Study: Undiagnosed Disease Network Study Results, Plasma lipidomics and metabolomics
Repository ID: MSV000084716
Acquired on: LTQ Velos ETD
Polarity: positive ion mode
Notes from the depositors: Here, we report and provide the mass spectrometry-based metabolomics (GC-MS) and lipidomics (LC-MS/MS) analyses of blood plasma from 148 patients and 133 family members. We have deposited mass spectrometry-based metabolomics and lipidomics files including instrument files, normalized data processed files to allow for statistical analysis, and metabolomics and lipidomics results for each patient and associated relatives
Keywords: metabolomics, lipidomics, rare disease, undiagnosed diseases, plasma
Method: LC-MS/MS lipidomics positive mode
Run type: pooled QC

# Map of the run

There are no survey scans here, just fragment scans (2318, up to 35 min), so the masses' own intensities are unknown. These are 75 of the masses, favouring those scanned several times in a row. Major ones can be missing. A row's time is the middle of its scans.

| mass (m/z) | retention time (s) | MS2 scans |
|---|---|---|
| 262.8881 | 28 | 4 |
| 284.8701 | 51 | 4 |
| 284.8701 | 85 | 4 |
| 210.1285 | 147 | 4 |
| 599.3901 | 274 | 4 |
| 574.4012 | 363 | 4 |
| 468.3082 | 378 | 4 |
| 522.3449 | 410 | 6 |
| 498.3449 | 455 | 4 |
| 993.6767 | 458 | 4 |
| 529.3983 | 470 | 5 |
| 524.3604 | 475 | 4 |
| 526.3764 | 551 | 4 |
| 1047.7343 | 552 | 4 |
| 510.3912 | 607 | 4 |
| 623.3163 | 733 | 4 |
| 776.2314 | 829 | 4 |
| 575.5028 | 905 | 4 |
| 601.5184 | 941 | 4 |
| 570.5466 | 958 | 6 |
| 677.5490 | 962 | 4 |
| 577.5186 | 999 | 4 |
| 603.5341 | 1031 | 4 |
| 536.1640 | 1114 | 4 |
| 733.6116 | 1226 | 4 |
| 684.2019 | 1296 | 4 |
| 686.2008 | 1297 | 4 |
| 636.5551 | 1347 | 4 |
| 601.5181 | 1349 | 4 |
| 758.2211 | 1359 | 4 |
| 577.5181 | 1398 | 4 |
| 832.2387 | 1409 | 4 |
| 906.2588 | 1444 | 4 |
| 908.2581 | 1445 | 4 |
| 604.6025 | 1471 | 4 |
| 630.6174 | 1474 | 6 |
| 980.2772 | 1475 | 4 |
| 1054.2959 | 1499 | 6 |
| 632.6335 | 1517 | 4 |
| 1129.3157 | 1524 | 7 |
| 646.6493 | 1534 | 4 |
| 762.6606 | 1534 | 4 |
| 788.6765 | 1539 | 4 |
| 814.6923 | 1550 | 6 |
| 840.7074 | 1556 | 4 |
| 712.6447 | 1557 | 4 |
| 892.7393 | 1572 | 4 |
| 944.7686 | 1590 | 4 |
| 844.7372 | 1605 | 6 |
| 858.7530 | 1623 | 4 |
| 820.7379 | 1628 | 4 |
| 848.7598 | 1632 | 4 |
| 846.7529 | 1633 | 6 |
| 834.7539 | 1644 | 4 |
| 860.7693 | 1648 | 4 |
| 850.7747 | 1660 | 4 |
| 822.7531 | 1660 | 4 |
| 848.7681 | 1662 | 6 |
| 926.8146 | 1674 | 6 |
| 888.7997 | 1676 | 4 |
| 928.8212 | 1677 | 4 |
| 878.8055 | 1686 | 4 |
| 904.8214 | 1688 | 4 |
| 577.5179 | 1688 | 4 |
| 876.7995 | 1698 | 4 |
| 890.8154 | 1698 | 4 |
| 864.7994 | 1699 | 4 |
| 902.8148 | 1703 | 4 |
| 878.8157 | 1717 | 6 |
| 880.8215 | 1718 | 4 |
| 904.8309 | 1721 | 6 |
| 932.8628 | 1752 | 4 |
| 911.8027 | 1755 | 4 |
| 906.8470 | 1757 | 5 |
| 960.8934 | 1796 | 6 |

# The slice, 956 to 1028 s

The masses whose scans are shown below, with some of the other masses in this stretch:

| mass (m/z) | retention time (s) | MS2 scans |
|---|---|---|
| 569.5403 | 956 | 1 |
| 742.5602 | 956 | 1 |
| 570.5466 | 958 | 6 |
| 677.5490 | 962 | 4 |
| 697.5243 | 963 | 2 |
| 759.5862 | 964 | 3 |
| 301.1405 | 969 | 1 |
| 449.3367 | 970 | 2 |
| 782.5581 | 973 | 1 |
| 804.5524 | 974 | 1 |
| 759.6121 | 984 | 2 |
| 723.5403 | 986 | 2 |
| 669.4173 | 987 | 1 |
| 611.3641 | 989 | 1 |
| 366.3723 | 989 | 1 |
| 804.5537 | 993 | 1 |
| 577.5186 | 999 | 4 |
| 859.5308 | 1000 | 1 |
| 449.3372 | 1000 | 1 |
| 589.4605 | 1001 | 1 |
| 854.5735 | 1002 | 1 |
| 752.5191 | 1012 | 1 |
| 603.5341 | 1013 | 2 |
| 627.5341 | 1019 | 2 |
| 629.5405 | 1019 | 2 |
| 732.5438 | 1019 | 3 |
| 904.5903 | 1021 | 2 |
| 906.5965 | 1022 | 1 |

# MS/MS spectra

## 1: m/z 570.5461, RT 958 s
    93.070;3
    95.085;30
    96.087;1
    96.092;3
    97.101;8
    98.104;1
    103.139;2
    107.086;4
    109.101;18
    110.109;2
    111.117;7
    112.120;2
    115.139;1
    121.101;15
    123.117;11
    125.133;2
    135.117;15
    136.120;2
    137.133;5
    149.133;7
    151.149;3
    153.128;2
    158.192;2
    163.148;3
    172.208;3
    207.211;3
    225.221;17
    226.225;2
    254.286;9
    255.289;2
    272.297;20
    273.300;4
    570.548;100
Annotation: By mass alone: 135.117 C10H15+, 123.117 C9H15+, 121.101 C9H13+, 109.101 C8H13+, 95.085 C7H11+.

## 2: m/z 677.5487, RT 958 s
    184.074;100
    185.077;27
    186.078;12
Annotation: Ion formula probably C37H76N2O6P+. The selected precursor is its M+2 isotope peak. (p = 0.51)

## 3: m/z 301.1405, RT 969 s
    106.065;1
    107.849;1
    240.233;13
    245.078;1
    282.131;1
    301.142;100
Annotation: Neutral losses: C4H8 to 245.078. Ion formula probably C16H22NaO4+.

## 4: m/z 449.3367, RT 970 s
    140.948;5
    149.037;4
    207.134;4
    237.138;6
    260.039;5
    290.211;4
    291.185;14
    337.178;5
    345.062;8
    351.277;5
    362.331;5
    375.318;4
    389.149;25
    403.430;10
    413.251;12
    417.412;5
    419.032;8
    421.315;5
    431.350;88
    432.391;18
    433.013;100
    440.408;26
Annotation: Ion formula probably C26H45N2O4+. This scan alone may not settle the call. Much of the strong signal is not assigned to this ion.

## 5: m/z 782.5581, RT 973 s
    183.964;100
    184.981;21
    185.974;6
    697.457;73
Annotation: Ion formula probably C44H79NO8P+. The selected precursor is its M+2 isotope peak. (p = 0.52)

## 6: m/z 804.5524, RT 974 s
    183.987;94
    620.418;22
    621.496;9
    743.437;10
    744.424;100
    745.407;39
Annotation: Ion formula probably C46H79NO8P+. This scan alone may not settle the call. Much of the strong signal is not assigned to this ion.

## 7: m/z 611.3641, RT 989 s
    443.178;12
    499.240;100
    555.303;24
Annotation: Neutral losses: C4H8 to 555.303. Ion formula probably C40H52O3P+. (p = 0.66). Class: Benzene and substituted derivatives.
Chance of each structure for C40H51O3P [M+H]+: 0.10 CC(C)(C)c1ccc(OP(Oc2ccc(-c3ccccc3)cc2)Oc2ccc(C(C)(C)C)cc2C(C)(C)C)c(C(C)(C)C)c1 (in silico); 0.90 not listed

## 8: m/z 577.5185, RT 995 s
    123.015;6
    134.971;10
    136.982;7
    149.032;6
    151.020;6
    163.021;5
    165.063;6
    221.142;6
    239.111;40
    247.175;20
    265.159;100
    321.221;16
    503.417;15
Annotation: The ion is C37H69O4+. This scan alone may not settle the call.

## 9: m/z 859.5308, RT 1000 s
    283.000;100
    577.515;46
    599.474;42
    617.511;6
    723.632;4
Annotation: Likely formula C43H81O13P ([M+Na]+, ion C43H81NaO13P+). (p = 0.82) Class: Glycerophospholipids. This scan alone may not settle the call.

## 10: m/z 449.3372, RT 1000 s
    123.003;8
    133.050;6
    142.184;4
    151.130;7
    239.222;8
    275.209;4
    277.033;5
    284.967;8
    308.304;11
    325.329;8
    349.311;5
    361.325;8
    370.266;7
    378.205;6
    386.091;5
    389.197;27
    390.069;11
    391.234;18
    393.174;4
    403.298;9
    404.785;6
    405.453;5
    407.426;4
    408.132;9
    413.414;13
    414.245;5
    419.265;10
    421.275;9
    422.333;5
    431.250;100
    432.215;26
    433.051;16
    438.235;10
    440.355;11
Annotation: Ion formula probably C26H45N2O4+. This scan alone may not settle the call. Much of the strong signal is not assigned to this ion.

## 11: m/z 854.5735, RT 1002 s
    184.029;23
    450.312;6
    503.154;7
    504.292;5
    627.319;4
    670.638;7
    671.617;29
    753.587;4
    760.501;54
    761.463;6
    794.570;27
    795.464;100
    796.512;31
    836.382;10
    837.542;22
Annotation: Comes out with scan 9, and together they fit one molecule, C43H81O13P, as [M+Na]+ there and [M+NH4]+ here. That would make the ion C43H85NO13P+.

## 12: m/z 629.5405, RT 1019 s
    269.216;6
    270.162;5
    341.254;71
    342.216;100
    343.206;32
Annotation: Ion formula probably C41H71O4+. The selected precursor is its M+2 isotope peak.

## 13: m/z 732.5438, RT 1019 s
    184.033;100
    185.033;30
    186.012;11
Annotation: Ion formula probably C40H77NO8P+. The selected precursor is its M+2 isotope peak.

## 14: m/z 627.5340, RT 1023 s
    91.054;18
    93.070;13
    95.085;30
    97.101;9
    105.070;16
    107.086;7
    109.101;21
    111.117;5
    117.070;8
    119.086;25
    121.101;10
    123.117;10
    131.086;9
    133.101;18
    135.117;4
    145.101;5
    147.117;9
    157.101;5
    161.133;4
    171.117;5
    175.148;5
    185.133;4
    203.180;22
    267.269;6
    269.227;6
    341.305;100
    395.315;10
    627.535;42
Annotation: Ion formula probably C41H71O4+.

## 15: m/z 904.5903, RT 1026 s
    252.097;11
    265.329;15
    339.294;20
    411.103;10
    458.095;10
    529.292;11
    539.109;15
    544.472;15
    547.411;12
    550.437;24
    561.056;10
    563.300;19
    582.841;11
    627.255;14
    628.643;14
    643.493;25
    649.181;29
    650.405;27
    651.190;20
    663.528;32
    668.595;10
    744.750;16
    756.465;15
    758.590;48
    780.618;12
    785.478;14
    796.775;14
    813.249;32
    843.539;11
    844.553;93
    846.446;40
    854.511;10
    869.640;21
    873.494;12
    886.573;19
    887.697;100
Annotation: Ion formula probably C47H87NO13P+.

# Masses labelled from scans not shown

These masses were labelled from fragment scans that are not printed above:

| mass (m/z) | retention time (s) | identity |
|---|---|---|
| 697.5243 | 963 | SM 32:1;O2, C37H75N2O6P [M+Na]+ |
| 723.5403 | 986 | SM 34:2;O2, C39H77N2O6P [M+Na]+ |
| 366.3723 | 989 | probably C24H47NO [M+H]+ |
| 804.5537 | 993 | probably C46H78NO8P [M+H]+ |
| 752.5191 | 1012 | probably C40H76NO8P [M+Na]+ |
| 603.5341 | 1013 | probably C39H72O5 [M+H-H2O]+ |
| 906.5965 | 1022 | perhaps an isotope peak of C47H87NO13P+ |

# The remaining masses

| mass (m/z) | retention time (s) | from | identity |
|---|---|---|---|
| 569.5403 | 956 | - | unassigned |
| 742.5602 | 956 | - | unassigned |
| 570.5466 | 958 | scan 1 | unassigned |
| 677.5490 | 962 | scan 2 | perhaps an isotope peak of C37H76N2O6P+ |
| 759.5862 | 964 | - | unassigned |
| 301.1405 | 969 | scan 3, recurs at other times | tentatively C16H22NaO4+ (perhaps background, or a peak's tail) |
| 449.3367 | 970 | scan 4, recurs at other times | tentatively C26H45N2O4+ (the spectrum may be mixed) (perhaps background, or a peak's tail) |
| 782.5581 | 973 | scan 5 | perhaps an isotope peak of C44H79NO8P+ |
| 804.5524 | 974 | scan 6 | tentatively C46H79NO8P+ (the spectrum may be mixed) |
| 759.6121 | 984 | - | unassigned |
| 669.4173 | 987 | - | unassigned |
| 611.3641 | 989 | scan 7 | tentatively C40H52O3P+ |
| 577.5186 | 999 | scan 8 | probably C37H69O4+ |
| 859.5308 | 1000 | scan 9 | probably C43H81O13P [M+Na]+ |
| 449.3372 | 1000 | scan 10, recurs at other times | tentatively C26H45N2O4+ (the spectrum may be mixed) (perhaps background, or a peak's tail) |
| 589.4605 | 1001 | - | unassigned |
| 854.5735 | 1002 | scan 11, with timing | probably [M+NH4]+ of the molecule that gives 859.5308 (C43H81O13P) |
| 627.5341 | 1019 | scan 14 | tentatively C41H71O4+ |
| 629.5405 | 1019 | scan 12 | perhaps an isotope peak of C41H71O4+ |
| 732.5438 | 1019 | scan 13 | perhaps an isotope peak of C40H77NO8P+ |
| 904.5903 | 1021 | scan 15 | tentatively C47H87NO13P+ |

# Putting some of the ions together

- At 1000 s, 2 masses probably come from one molecule, C43H81O13P: 859.5308 [M+Na]+ and 854.5735 [M+NH4]+.